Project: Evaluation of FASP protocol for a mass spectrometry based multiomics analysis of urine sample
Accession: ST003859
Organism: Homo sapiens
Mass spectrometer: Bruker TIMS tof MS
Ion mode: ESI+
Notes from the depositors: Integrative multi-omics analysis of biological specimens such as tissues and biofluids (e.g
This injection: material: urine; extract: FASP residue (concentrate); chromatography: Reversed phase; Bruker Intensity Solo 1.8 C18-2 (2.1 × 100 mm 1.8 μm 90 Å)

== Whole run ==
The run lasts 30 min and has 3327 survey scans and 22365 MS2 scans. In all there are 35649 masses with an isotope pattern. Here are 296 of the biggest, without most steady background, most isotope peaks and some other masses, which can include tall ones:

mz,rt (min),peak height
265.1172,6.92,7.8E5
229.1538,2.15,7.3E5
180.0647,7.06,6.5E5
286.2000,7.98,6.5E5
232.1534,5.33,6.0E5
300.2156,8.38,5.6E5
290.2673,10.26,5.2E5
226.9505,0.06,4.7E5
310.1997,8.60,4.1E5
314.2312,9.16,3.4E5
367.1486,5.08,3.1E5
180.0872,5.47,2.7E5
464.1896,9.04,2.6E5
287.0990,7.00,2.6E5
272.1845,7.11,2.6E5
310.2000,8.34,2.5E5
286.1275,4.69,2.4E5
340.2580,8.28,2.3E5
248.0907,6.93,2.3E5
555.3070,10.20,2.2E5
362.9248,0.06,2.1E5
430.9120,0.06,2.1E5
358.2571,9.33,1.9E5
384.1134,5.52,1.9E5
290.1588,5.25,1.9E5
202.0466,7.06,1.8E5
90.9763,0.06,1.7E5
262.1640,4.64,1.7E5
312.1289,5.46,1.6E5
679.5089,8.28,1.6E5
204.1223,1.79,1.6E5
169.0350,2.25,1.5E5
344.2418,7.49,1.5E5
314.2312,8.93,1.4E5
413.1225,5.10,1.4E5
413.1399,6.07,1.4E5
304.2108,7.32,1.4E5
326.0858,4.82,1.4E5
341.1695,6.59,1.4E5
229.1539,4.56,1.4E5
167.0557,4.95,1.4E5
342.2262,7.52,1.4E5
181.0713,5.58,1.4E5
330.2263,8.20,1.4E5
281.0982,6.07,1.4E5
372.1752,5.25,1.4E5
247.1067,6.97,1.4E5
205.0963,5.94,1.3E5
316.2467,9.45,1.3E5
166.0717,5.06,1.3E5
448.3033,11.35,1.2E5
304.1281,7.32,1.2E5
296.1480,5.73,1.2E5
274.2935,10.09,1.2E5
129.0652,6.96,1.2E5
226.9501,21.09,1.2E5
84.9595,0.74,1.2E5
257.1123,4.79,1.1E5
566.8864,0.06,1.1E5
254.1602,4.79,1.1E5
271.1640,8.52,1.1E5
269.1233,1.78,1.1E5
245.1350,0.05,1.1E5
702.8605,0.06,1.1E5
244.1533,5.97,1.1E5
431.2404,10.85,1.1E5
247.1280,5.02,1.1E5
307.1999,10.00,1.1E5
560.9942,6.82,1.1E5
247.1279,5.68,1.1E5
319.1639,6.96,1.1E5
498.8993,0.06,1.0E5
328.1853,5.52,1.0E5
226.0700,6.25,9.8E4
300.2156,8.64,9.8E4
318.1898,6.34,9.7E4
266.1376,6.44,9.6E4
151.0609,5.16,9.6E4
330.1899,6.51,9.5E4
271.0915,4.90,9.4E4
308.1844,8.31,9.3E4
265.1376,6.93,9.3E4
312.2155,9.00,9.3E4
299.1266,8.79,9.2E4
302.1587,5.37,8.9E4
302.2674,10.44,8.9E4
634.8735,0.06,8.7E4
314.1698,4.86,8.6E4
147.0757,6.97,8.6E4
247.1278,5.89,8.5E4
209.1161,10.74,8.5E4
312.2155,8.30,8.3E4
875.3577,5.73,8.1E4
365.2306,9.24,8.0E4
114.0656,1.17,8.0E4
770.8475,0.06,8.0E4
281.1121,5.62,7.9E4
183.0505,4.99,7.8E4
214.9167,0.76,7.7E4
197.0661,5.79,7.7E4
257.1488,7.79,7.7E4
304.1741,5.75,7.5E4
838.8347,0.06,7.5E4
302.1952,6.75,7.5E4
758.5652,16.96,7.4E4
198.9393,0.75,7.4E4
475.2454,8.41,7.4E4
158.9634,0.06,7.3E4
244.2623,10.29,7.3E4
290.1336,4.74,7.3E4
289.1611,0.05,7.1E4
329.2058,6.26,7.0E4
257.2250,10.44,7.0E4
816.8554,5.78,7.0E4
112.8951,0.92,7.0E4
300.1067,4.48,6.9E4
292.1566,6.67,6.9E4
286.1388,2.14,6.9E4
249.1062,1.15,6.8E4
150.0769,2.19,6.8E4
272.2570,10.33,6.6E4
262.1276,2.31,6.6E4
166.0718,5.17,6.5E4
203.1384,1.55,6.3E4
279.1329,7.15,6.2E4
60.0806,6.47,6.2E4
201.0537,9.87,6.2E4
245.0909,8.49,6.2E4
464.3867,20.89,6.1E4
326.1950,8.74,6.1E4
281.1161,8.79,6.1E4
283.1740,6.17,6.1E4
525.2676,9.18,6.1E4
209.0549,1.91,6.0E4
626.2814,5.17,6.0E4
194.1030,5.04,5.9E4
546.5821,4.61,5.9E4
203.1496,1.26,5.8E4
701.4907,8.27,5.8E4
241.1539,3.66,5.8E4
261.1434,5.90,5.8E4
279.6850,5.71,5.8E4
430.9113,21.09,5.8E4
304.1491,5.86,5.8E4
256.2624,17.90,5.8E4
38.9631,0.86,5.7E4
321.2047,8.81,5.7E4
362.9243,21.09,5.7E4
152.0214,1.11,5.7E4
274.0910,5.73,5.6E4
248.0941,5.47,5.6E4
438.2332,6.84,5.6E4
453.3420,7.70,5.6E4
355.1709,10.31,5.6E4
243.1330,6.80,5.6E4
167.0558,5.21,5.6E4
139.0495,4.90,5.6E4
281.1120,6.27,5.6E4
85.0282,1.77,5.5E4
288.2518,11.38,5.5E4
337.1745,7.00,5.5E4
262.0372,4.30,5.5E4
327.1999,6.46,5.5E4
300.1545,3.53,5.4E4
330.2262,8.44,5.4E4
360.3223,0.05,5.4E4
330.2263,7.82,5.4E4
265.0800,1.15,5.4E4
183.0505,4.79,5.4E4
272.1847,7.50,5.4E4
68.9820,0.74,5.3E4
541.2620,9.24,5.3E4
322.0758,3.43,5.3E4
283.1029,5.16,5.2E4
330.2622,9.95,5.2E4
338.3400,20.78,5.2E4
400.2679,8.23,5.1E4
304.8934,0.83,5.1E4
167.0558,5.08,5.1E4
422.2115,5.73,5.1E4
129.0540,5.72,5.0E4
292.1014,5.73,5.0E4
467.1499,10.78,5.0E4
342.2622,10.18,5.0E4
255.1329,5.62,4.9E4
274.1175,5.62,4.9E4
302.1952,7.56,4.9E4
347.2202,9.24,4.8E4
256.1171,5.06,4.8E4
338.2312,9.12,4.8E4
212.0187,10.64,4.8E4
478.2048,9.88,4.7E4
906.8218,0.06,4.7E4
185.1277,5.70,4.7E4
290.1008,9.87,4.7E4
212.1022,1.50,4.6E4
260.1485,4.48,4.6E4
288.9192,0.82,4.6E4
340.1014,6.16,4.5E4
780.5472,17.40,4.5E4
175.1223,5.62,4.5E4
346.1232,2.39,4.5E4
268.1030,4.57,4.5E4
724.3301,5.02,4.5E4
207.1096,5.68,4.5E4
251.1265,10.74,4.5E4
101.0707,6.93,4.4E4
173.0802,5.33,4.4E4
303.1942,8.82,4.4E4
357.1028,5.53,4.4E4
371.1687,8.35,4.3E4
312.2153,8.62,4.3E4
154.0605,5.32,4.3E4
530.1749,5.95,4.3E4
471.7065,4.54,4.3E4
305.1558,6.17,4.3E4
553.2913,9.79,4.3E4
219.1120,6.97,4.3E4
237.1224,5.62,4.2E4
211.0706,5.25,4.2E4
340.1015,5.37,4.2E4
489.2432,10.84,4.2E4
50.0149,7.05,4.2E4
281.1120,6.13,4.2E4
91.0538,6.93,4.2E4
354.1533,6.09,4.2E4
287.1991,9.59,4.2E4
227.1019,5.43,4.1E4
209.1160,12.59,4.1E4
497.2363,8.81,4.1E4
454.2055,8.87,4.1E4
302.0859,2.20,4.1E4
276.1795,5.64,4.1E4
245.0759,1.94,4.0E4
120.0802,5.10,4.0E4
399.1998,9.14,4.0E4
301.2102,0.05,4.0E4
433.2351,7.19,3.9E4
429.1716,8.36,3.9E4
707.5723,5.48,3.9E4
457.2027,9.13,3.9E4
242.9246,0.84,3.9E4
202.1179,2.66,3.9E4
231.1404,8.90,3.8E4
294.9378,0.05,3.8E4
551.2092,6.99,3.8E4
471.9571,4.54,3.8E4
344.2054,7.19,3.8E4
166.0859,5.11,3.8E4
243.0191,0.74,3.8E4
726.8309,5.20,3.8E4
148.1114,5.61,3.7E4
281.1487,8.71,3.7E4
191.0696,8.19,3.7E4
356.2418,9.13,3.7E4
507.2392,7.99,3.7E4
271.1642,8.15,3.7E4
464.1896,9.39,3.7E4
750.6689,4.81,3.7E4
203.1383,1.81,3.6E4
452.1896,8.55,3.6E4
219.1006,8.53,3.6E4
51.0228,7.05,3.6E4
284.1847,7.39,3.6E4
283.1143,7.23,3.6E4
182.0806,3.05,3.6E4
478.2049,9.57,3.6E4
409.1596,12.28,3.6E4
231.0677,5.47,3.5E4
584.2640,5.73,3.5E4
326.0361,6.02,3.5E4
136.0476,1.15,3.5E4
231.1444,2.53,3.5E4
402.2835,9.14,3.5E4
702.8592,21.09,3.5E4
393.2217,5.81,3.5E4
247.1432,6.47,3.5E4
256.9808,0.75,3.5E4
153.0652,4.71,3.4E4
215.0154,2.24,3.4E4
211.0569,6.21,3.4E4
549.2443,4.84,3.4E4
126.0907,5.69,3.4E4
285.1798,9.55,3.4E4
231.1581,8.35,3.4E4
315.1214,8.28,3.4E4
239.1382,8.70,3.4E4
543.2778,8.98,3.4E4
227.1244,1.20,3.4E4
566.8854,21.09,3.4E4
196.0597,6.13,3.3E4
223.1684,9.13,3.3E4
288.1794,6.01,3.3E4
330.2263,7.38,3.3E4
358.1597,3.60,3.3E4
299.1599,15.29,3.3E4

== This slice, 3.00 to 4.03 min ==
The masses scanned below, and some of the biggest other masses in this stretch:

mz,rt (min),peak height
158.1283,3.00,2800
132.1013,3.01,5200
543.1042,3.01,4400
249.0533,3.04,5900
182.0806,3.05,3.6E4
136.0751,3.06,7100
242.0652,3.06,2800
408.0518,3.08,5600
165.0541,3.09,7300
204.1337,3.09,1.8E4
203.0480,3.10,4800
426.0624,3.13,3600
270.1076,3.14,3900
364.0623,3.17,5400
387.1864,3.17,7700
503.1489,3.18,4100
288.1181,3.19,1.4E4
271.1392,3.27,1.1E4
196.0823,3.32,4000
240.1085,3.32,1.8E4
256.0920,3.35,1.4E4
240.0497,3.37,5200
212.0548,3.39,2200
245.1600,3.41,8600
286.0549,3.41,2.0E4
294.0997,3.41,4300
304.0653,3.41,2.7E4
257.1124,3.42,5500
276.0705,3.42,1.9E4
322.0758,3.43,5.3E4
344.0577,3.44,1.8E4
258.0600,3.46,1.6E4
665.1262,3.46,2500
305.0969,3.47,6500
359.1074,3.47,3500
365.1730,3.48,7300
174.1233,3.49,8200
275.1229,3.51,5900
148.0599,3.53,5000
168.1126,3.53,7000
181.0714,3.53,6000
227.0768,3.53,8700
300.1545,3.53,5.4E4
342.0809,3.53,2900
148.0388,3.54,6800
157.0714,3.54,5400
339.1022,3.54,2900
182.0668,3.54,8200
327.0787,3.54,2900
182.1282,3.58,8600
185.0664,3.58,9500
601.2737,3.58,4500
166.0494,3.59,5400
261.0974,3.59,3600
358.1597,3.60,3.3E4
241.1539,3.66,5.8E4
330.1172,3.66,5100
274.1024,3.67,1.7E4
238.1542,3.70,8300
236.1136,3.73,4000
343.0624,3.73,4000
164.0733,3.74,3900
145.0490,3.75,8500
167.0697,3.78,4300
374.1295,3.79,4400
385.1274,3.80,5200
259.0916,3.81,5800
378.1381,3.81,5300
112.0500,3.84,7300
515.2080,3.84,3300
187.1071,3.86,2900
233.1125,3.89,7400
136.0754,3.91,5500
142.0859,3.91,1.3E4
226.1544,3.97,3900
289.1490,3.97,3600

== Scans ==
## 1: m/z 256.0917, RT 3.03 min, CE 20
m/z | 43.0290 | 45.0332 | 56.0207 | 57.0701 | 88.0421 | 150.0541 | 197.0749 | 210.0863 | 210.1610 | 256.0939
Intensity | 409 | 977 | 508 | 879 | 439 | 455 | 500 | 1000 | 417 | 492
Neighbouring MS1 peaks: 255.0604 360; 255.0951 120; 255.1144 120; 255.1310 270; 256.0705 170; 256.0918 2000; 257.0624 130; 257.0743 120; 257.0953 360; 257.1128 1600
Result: Tentative composition C10H14N3O5+. (p = 0.54).
Fragment ions: 256.0939 precursor | 210.0863 C9H12N3O3+ (CH2O2 lost) | 150.0541 C8H8NO2+ | 57.0701 C4H9+ | 45.0332 C2H5O+

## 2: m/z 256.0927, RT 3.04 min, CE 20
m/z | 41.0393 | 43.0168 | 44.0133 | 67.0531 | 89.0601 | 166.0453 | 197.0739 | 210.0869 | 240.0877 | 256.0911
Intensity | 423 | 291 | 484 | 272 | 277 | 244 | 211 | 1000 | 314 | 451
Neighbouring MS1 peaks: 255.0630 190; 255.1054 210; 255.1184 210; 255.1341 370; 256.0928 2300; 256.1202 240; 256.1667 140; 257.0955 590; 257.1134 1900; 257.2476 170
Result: Precursor loses CH2O2 to 210.0869. No formula scored well. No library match.

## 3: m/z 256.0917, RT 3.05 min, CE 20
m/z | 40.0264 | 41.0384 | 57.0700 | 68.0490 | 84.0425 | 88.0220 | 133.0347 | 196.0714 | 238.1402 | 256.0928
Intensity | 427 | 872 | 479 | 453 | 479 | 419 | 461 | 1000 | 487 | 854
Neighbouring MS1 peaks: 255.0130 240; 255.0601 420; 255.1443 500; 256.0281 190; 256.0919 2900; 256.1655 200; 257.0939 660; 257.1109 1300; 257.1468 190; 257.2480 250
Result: Precursor loses C2H4O2 to 196.0714. By mass alone: 68.0490 C4H6N+, 57.0700 C4H9+, 41.0384 C3H5+. No formula scored well. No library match.

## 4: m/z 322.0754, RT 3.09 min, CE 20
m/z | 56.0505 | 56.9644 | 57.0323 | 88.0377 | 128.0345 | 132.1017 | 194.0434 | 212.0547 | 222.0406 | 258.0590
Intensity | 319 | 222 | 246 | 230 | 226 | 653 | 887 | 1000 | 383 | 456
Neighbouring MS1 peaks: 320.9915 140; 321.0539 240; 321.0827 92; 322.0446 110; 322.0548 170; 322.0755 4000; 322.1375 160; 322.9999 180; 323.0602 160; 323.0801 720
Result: Tentative composition C11H16NO10+. (p = 0.83).
Fragment ions: 258.0590 C10H12NO7+ (CH2O2 + H2O lost) | 212.0547 C9H10NO5+ | 194.0434 C9H8NO4+ | 128.0345 C5H6NO3+ | 57.0323 C3H5O+
Ranked candidates for C11H15NO10 [M+H]+: O=C(O)CCC(NC(=O)C(O)(CC(=O)O)CC(=O)O)C(=O)O: 10% | O=C(O)CCC(NC(C(=O)O)C(CC(=O)O)C(=O)O)C(=O)O (in silico): 4% | something else: 86%

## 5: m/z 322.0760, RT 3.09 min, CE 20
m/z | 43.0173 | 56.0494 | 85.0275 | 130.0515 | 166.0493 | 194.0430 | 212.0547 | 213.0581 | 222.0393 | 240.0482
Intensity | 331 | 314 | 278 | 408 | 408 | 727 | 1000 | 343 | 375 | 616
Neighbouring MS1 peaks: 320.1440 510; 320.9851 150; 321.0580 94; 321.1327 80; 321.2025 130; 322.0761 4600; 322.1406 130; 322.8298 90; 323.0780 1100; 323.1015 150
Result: Tentative composition C11H16NO10+. This scan alone may not settle the call. (p = 0.72).
Fragment ions: 222.0393 C10H8NO5+ | 212.0547 C9H10NO5+ | 194.0430 C9H8NO4+ | 166.0493 C8H8NO3+ | 85.0275 C4H5O2+ | 56.0494 C3H6N+ | 43.0173 C2H3O+

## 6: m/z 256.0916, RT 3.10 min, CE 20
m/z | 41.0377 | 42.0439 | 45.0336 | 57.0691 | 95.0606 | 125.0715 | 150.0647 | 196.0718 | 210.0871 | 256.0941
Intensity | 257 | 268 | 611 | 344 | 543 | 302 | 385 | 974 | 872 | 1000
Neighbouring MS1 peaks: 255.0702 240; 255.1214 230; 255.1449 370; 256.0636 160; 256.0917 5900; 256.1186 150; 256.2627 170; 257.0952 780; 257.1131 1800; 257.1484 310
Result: Precursor loses CH2O2 to 210.0871, C2H4O2 to 196.0718. Tentative formulas, best first: C10H14N3O5+ 0.88. If right, neutral C10H13N3O5, [M+H]+. If C10H14N3O5+: fragments: 210.0871 C9H12N3O3+, 196.0718 C8H10N3O3+, 150.0647 C7H8N3O+, 95.0606 C5H7N2+, 57.0691 C4H9+, 45.0336 C2H5O+, 41.0377 C3H5+. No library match.

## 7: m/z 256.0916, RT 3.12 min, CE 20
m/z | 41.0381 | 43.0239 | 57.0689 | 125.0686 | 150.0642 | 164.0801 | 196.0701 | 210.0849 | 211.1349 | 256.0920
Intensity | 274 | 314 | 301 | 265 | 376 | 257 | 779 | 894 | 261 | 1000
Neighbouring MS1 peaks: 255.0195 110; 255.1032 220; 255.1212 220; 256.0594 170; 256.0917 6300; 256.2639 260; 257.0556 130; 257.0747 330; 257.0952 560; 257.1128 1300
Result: Precursor loses C2H4O2 to 196.0701. By mass alone: 41.0381 C3H5+. No formula scored well. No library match.

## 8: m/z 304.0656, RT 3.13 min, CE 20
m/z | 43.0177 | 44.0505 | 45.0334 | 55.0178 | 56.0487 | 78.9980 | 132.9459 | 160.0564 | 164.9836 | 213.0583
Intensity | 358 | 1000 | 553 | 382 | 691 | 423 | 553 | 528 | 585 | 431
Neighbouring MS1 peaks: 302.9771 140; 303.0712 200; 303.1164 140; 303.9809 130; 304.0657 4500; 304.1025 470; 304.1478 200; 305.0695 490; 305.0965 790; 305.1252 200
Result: Tentative composition C11H14NO9+. This scan alone may not settle the call.

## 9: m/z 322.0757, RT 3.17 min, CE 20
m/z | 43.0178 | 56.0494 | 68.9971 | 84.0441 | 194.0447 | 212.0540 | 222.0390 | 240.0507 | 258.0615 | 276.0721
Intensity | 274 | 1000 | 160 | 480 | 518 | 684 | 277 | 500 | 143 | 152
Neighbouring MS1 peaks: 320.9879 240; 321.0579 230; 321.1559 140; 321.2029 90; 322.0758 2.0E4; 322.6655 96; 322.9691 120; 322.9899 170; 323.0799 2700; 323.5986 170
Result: Likely formula C11H15NO10 ([M+H]+, ion C11H16NO10+). (p = 0.97). Class: Carboxylic acids and derivatives.
Fragment ions: 222.0390 C10H8NO5+ | 212.0540 C9H10NO5+ | 194.0447 C9H8NO4+ | 84.0441 C4H6NO+ | 68.9971 C3HO2+ | 56.0494 C3H6N+ | 43.0178 C2H3O+
Ranked candidates for C11H15NO10 [M+H]+: O=C(O)CCC(NC(=O)CC(O)(CC(=O)O)C(=O)O)C(=O)O: 10% | O=C(O)CCC(NC(=O)C(O)(CC(=O)O)CC(=O)O)C(=O)O: 7% | something else: 83%

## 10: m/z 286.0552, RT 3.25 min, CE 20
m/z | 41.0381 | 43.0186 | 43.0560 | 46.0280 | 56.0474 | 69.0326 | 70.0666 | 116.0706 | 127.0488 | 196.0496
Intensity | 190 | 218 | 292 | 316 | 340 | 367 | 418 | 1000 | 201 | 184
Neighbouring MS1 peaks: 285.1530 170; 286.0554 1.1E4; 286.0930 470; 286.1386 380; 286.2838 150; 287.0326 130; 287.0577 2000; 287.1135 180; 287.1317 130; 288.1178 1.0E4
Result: Tentative composition C11H12NO8+. Another ion of the same compound would help confirm this.

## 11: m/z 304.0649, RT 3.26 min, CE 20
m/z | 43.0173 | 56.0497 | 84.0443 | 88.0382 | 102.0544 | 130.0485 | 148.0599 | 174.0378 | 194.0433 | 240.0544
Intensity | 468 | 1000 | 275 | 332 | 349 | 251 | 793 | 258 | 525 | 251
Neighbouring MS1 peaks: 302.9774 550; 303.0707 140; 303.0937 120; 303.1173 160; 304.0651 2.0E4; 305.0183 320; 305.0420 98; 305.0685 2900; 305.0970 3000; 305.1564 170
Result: Tentative composition C11H14NO9+. (p = 0.80). Class: Carboxylic acids and derivatives.
Fragment ions: 194.0433 C9H8NO4+ | 148.0599 C5H10NO4+ | 130.0485 C5H8NO3+ | 102.0544 C4H8NO2+ | 88.0382 C3H6NO2+ | 84.0443 C4H6NO+ | 56.0497 C3H6N+ | 43.0173 C2H3O+

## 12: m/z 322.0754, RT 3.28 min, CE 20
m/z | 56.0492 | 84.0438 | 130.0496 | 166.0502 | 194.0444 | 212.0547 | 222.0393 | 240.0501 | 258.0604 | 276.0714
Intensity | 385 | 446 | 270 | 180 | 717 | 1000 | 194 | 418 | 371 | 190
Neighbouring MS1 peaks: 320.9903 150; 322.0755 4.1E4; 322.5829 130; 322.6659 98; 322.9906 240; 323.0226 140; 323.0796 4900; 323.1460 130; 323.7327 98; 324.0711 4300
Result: Likely formula C11H15NO10 ([M+H]+, ion C11H16NO10+). (p = 0.96). Class: Carboxylic acids and derivatives.
Fragment ions: 276.0714 C10H14NO8+ (CH2O2 lost) | 258.0604 C10H12NO7+ (CH2O2 + H2O lost) | 240.0501 C10H10NO6+ | 222.0393 C10H8NO5+ | 212.0547 C9H10NO5+ | 194.0444 C9H8NO4+ | 166.0502 C8H8NO3+ | 130.0496 C5H8NO3+ | 84.0438 C4H6NO+ | 56.0492 C3H6N+

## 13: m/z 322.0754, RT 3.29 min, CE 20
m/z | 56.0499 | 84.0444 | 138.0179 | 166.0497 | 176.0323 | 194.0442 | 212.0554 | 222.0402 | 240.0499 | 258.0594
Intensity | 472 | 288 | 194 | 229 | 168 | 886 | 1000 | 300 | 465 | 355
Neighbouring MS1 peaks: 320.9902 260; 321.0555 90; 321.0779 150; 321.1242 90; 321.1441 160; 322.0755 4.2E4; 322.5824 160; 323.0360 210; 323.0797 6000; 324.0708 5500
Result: Likely formula C11H15NO10 ([M+H]+, ion C11H16NO10+). (p = 0.96). Class: Carboxylic acids and derivatives.
Fragment ions: 258.0594 C10H12NO7+ (CH2O2 + H2O lost) | 240.0499 C10H10NO6+ | 212.0554 C9H10NO5+ | 194.0442 C9H8NO4+ | 166.0497 C8H8NO3+ | 138.0179 C6H4NO3+ | 84.0444 C4H6NO+ | 56.0499 C3H6N+

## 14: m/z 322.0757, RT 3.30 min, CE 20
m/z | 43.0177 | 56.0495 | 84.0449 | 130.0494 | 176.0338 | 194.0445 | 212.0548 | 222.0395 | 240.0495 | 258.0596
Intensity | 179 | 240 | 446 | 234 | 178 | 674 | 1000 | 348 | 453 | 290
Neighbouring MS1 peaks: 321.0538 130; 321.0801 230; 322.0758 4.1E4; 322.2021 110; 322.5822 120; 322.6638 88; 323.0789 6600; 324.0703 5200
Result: Likely formula C11H15NO10 ([M+H]+, ion C11H16NO10+). (p = 0.97). Class: Carboxylic acids and derivatives.
Fragment ions: 258.0596 C10H12NO7+ (CH2O2 + H2O lost) | 240.0495 C10H10NO6+ | 222.0395 C10H8NO5+ | 212.0548 C9H10NO5+ | 194.0445 C9H8NO4+ | 176.0338 C9H6NO3+ | 130.0494 C5H8NO3+ | 84.0449 C4H6NO+ | 56.0495 C3H6N+ | 43.0177 C2H3O+

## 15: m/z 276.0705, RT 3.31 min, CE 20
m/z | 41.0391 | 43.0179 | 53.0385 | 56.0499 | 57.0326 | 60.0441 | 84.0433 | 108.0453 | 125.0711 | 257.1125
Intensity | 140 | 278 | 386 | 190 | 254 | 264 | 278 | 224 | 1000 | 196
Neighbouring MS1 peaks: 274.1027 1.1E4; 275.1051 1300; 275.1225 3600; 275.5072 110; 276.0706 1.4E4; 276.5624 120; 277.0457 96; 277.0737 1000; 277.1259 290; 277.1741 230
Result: Appears at about the same time as scan 12, whose fragments include this mass, so it may be a piece formed before the scan. Going by this scan only: Tentative composition C10H14NO8+. The call may need more than this one scan. (p = 0.66).
Fragment ions: 84.0433 C4H6NO+ | 60.0441 C2H6NO+ | 57.0326 C3H5O+ | 56.0499 C3H6N+ | 53.0385 C4H5+ | 43.0179 C2H3O+ | 41.0391 C3H5+

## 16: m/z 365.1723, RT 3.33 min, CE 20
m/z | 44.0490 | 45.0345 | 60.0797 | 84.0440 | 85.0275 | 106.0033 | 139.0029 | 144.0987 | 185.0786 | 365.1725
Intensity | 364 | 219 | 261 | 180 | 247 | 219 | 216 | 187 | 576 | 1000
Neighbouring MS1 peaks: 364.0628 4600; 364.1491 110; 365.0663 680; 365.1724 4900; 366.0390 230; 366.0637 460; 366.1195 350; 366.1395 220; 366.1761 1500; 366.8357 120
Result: By mass alone: 85.0275 C4H5O2+, 84.0440 C4H6NO+, 44.0490 C2H6N+. Possible markers: 85.0275 (the acylcarnitine marker), 84.0440 (glutamate or glutamine fragment). No formula scored well. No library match.

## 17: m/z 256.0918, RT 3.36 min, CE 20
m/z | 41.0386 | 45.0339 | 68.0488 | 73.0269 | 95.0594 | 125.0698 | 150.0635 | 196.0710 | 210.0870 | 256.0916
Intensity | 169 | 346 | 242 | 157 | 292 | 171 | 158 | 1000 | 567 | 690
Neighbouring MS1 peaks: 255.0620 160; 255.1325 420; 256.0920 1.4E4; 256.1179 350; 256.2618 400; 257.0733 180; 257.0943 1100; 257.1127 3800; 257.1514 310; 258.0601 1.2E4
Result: Formula only (level 4): C10H13N3O5, [M+H]+.
Fragment ions: 256.0916 precursor | 210.0870 C9H12N3O3+ (CH2O2 lost) | 196.0710 C8H10N3O3+ (C2H4O2 lost) | 125.0698 C6H9N2O+ | 95.0594 C5H7N2+ | 68.0488 C4H6N+ | 45.0339 C2H5O+ | 41.0386 C3H5+

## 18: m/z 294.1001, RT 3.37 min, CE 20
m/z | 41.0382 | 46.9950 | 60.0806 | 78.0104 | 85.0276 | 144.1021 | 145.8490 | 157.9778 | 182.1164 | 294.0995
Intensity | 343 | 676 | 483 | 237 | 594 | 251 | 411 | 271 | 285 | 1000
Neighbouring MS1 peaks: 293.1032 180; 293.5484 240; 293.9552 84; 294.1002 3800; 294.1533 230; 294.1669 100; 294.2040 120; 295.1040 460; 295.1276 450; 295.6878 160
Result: By mass alone: 85.0276 C4H5O2+, 60.0806 C3H10N+, 41.0382 C3H5+. Possible markers: 85.0276 (the acylcarnitine marker). No formula scored well. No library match.

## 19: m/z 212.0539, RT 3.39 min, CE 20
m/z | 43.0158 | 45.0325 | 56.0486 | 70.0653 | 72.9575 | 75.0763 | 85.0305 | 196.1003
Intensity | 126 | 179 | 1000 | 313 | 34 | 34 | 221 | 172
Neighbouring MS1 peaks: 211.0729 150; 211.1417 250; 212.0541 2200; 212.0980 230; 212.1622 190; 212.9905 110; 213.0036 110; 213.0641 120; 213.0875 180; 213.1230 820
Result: Comes out with scan 12, which has this ion among its fragments, so it may be a piece broken off in the ion source. Going by this scan only: The ion is C9H10NO5+. Possibly formed in the source. (p = 0.96).
Fragment ions: 56.0486 C3H6N+ | 45.0325 C2H5O+

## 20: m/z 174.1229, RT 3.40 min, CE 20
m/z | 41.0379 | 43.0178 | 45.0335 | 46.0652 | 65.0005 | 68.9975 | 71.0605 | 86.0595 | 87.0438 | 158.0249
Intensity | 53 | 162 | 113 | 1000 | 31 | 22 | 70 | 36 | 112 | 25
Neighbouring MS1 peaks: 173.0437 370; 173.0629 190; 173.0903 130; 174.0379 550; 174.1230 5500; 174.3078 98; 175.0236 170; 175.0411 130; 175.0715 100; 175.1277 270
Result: The ion is C7H16N3O2+. (p = 0.99). Class: Carboxylic acids and derivatives.
Fragment ions: 87.0438 C4H7O2+ (C3H9N3 lost) | 71.0605 C3H7N2+ | 46.0652 C2H8N+ | 45.0335 C2H5O+ | 43.0178 C2H3O+ | 41.0379 C3H5+

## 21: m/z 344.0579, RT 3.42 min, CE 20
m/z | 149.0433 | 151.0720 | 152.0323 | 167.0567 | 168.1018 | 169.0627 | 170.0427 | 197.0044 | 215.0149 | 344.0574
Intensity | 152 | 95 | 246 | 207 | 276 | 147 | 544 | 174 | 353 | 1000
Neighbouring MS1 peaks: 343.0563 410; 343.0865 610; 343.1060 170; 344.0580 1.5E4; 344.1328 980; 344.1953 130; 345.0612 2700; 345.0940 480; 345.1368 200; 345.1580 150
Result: This mass peaks at the same time as that of scan 9, and the two masses fit one molecule, C11H15NO10, as [M+H]+ there and [M+Na]+ here. The ion is then C11H15NNaO10+.
Fragment ions: 344.0574 precursor | 215.0149 C6H8NaO7+ | 197.0044 C6H6NaO6+ | 169.0627 C10H10NaO+ | 167.0567 C8H9NO3+• | 151.0720 C7H12NaO2+ | 149.0433 C5H9O5+

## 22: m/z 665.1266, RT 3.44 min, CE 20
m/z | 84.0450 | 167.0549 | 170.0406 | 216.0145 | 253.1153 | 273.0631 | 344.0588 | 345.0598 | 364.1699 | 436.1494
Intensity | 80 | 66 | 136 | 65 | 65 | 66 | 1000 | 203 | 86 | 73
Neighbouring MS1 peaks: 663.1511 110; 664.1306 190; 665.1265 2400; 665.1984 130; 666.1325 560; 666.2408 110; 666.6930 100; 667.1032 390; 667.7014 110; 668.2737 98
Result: This mass peaks at the same time as that of scan 9, and the two masses fit one molecule, C11H15NO10, as [M+H]+ there and [2M+Na]+ here. That would make the ion C22H30N2NaO20+.
Fragment ions: 253.1153 C10H18N2NaO4+ | 167.0549 C5H11O6+ | 84.0450 C4H6NO+

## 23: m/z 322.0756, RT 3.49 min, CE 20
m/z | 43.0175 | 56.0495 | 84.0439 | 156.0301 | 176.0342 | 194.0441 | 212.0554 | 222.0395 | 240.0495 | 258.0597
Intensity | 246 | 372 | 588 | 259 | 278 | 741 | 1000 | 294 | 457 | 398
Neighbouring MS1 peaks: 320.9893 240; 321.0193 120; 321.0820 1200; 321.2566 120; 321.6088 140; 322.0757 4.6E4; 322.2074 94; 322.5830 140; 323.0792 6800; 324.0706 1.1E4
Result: Likely formula C11H15NO10 ([M+H]+, ion C11H16NO10+). (p = 0.96). Class: Carboxylic acids and derivatives.
Fragment ions: 258.0597 C10H12NO7+ (CH2O2 + H2O lost) | 240.0495 C10H10NO6+ | 222.0395 C10H8NO5+ | 212.0554 C9H10NO5+ | 194.0441 C9H8NO4+ | 176.0342 C9H6NO3+ | 84.0439 C4H6NO+ | 56.0495 C3H6N+ | 43.0175 C2H3O+

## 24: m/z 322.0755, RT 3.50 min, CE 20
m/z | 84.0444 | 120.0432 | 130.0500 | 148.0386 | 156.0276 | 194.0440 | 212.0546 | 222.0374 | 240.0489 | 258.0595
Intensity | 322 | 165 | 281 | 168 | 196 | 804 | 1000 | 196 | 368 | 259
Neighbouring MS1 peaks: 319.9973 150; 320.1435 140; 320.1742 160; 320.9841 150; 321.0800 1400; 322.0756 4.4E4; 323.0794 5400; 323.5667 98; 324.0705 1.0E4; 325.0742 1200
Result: Likely formula C11H15NO10 ([M+H]+, ion C11H16NO10+). (p = 0.96). Class: Carboxylic acids and derivatives.
Fragment ions: 258.0595 C10H12NO7+ (CH2O2 + H2O lost) | 240.0489 C10H10NO6+ | 212.0546 C9H10NO5+ | 194.0440 C9H8NO4+ | 156.0276 C6H6NO4+ | 148.0386 C8H6NO2+ | 130.0500 C5H8NO3+ | 120.0432 C7H6NO+ | 84.0444 C4H6NO+

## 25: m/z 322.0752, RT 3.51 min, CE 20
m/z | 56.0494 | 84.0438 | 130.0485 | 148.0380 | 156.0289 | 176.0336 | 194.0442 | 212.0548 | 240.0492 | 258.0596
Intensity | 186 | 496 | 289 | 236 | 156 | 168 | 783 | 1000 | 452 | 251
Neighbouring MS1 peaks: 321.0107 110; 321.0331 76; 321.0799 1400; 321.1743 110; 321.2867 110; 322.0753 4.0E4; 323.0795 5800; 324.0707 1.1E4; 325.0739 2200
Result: Likely formula C11H15NO10 ([M+H]+, ion C11H16NO10+). (p = 0.96). Class: Carboxylic acids and derivatives.
Fragment ions: 258.0596 C10H12NO7+ (CH2O2 + H2O lost) | 240.0492 C10H10NO6+ | 212.0548 C9H10NO5+ | 194.0442 C9H8NO4+ | 176.0336 C9H6NO3+ | 156.0289 C6H6NO4+ | 148.0380 C8H6NO2+ | 130.0485 C5H8NO3+ | 84.0438 C4H6NO+ | 56.0494 C3H6N+

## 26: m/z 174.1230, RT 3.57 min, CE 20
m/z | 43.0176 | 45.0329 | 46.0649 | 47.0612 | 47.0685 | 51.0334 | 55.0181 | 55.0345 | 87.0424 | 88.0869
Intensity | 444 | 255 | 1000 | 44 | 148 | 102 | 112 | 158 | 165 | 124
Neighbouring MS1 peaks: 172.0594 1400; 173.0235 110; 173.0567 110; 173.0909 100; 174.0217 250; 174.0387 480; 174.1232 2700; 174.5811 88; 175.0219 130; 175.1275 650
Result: By mass alone: 88.0869 C3H10N3+, 55.0181 C3H3O+, 46.0649 C2H8N+, 45.0329 C2H5O+, 43.0176 C2H3O+. No formula scored well. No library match.

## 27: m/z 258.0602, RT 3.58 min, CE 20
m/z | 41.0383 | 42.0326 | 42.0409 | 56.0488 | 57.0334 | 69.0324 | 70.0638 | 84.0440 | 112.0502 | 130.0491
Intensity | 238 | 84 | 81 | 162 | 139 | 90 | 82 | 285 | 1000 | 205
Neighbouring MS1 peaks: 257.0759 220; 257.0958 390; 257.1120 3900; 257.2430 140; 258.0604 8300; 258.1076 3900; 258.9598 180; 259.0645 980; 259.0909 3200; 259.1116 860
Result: This mass peaks at the same time as that of scan 12, whose fragments include this mass, so it may be a piece broken off in the ion source. Going by this scan only: Tentative composition C10H12NO7+. Possibly formed in the source. (p = 0.90).
Fragment ions: 130.0491 C5H8NO3+ | 84.0440 C4H6NO+ | 69.0324 C4H5O+ | 57.0334 C3H5O+ | 56.0488 C3H6N+ | 41.0383 C3H5+

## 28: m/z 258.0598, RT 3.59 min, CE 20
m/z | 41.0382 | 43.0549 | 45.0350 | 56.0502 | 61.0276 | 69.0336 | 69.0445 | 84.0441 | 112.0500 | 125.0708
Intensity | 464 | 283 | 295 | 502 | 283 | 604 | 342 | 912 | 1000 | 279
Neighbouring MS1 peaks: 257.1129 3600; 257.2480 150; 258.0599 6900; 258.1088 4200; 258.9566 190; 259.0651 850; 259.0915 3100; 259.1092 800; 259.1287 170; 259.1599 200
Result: This mass peaks at the same time as that of scan 12, which has this ion among its fragments, so it may be a piece formed before the scan. From this scan alone: The ion is C10H12NO7+. Possibly formed in the source. (p = 0.92).
Fragment ions: 84.0441 C4H6NO+ | 69.0336 C4H5O+ | 61.0276 C2H5O2+ | 56.0502 C3H6N+ | 43.0549 C3H7+ | 41.0382 C3H5+

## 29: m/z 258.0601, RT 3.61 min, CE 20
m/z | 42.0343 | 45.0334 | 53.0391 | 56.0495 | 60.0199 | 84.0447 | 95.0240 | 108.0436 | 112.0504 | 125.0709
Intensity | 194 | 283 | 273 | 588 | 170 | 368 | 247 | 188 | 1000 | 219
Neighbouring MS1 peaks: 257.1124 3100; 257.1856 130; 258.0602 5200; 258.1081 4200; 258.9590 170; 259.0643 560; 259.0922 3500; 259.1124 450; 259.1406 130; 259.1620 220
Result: This mass peaks at the same time as that of scan 12, whose fragments include this mass, so it may be a piece broken off in the ion source. Going by this scan only: The ion is C10H12NO7+. Possibly formed in the source. (p = 0.93).
Fragment ions: 108.0436 C6H6NO+ | 84.0447 C4H6NO+ | 56.0495 C3H6N+ | 53.0391 C4H5+ | 45.0334 C2H5O+ | 42.0343 C2H4N+

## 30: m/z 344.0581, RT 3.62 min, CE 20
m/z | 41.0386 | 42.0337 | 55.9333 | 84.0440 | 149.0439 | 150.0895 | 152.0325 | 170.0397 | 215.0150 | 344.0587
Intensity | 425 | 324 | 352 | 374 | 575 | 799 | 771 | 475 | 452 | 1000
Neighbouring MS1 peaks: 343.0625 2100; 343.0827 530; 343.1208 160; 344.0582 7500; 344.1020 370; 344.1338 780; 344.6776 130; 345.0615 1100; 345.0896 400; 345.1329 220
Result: This mass peaks at the same time as that of scan 9, and together they fit one molecule, C11H15NO10, as [M+H]+ there and [M+Na]+ here. The ion is then C11H15NNaO10+.

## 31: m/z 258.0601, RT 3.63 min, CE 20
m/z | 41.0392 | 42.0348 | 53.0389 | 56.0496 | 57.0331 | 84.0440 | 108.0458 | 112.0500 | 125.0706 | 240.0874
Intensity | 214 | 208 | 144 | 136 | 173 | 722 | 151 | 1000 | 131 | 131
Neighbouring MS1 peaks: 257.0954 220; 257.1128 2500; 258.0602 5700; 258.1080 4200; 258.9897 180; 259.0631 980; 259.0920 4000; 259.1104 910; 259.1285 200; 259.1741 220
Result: This mass peaks at the same time as that of scan 12, whose fragments include this mass, so it may be a piece broken off in the ion source. From this scan alone: The ion is C10H12NO7+. Possibly formed in the source.

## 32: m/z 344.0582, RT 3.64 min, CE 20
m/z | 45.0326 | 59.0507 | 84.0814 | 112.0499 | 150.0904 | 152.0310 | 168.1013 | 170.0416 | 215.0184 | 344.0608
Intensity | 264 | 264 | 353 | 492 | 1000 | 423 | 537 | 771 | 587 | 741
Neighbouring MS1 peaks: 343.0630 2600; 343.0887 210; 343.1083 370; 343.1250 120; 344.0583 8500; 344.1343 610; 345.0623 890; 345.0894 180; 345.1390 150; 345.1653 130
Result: This mass peaks at the same time as that of scan 9, and together they fit one molecule, C11H15NO10, as [M+H]+ there and [M+Na]+ here. Without that clue: By mass alone: 112.0499 C4H6N3O+. No formula scored well. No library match.

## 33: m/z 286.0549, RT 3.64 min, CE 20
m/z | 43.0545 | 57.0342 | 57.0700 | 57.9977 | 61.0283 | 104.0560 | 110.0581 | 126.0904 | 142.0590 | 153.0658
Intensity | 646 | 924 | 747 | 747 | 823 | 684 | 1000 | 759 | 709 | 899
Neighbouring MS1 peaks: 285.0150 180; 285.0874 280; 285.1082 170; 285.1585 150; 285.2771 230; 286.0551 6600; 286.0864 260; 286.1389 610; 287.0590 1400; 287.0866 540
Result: By mass alone: 61.0283 C2H5O2+, 57.0700 C4H9+, 43.0545 C3H7+. No formula scored well. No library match.

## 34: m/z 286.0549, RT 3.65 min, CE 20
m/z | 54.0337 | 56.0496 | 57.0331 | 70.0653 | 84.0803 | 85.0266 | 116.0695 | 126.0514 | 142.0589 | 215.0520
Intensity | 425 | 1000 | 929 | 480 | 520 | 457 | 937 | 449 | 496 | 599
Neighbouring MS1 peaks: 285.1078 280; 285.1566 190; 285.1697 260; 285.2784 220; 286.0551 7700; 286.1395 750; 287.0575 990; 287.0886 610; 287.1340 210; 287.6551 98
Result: Tentative formulas, best first: C11H12NO8+ 0.75. If right, neutral C11H11NO8, [M+H]+. If C11H12NO8+: assigned product ions: 70.0653 C4H8N+, 57.0331 C3H5O+, 56.0496 C3H6N+, 54.0337 C3H4N+. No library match.

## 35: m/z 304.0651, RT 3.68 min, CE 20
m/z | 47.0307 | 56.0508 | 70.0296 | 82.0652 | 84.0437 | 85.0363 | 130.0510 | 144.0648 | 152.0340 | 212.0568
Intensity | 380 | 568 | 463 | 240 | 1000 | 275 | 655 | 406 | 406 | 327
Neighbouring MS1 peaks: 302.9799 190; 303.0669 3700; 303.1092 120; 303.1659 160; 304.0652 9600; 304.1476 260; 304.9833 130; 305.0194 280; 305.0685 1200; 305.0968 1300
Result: Tentative composition C11H14NO9+.

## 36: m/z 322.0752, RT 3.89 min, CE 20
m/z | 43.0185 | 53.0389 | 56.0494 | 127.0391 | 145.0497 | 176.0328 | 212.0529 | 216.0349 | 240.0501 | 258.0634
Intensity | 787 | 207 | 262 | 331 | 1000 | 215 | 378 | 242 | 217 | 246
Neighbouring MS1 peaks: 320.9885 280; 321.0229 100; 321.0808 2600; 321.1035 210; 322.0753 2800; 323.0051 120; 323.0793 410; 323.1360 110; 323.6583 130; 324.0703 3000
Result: Likely formula C11H15NO10 ([M+H]+, ion C11H16NO10+). (p = 0.92). Class: Carboxylic acids and derivatives. This scan alone may not settle the call.
Fragment ions: 240.0501 C10H10NO6+ | 216.0349 C4H10NO9+ | 176.0328 C9H6NO3+ | 145.0497 C6H9O4+ | 127.0391 C6H7O3+ | 56.0494 C3H6N+ | 53.0389 C4H5+ | 43.0185 C2H3O+
Ranked candidates for C11H15NO10 [M+H]+: O=C(O)CCC(NC(=O)CC(O)(CC(=O)O)C(=O)O)C(=O)O: 9% | O=C(O)CCC(NC(=O)C(O)(CC(=O)O)CC(=O)O)C(=O)O: 6% | something else: 85%

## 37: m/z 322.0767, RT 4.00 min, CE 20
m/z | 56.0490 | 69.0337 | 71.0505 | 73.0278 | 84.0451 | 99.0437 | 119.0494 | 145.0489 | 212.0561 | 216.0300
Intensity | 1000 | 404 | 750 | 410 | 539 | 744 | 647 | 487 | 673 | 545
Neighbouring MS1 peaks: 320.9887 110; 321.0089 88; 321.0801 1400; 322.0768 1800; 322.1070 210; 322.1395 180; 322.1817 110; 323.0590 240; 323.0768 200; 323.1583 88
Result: Tentative composition C11H16NO10+. This scan alone may not settle the call.

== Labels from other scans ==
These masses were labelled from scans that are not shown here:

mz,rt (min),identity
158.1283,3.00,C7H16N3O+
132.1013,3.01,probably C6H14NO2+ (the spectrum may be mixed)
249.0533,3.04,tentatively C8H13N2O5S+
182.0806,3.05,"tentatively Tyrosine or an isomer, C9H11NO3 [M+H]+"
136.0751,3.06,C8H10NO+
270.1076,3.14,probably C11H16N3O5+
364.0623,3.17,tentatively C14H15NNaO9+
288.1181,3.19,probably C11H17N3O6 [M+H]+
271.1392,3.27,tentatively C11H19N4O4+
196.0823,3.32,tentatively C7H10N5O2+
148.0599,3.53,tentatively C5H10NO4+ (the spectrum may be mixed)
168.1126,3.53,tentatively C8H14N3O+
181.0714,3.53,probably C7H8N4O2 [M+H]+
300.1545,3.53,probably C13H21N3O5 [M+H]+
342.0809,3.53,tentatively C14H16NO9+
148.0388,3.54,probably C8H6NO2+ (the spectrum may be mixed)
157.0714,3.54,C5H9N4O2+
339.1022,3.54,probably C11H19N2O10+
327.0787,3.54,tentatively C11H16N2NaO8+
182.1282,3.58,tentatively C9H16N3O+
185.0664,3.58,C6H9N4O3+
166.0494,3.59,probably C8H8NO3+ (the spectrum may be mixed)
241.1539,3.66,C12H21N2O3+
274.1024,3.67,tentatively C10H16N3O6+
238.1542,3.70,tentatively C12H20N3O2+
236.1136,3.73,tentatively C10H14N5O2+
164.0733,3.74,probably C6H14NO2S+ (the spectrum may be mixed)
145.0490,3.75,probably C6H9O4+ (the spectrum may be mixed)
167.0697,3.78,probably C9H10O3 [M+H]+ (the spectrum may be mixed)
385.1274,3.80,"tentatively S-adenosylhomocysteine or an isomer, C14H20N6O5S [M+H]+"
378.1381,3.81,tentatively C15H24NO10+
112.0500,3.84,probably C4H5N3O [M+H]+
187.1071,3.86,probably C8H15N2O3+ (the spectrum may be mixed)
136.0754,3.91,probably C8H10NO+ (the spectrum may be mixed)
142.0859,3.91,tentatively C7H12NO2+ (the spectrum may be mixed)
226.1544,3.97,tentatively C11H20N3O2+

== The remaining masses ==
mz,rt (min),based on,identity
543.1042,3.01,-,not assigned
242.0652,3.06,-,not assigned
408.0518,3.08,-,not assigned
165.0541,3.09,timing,probably [M+H-NH3]+ of the molecule that gives 182.0806 (tentatively Tyrosine or an isomer)
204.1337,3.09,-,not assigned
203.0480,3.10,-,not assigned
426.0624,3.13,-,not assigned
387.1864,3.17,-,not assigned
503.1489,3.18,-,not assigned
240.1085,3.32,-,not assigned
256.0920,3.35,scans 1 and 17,probably C10H13N3O5 [M+H]+
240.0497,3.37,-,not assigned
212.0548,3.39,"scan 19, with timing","C9H10NO5+, probably an in-source fragment of the molecule that gives 322.0758 (C11H15NO10)"
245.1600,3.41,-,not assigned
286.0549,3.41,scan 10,tentatively C11H12NO8+
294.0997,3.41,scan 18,not assigned
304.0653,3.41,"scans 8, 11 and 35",tentatively C11H14NO9+
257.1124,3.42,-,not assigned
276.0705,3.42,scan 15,tentatively C10H14NO8+
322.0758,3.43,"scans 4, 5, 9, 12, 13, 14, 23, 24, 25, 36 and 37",probably C11H15NO10 [M+H]+
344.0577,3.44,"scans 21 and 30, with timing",probably [M+Na]+ of the molecule that gives 322.0758 (C11H15NO10)
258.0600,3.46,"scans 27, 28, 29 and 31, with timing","C10H12NO7+, probably an in-source fragment of the molecule that gives 322.0758 (C11H15NO10)"
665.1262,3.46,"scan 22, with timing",probably [2M+Na]+ of the molecule that gives 322.0758 (C11H15NO10)
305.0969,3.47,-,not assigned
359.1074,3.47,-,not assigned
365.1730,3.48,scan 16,not assigned
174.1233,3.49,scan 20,C7H16N3O2+
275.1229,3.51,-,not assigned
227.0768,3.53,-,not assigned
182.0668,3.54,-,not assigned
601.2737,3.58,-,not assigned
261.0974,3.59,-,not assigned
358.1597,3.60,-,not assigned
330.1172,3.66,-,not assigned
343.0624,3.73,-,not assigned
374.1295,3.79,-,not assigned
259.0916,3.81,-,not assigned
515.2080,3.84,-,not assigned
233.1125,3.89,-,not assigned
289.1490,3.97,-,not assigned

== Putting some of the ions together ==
- At 3.05 min, 2 masses probably come from one molecule, tentatively Tyrosine or an isomer (C9H11NO3): 182.0806 [M+H]+ and 165.0541 [M+H-NH3]+.
- At 3.43 min, 5 masses probably come from one molecule, C11H15NO10: 322.0758 [M+H]+, 344.0577 [M+Na]+, 665.1262 [2M+Na]+, 212.0548 fragment and 258.0600 fragment.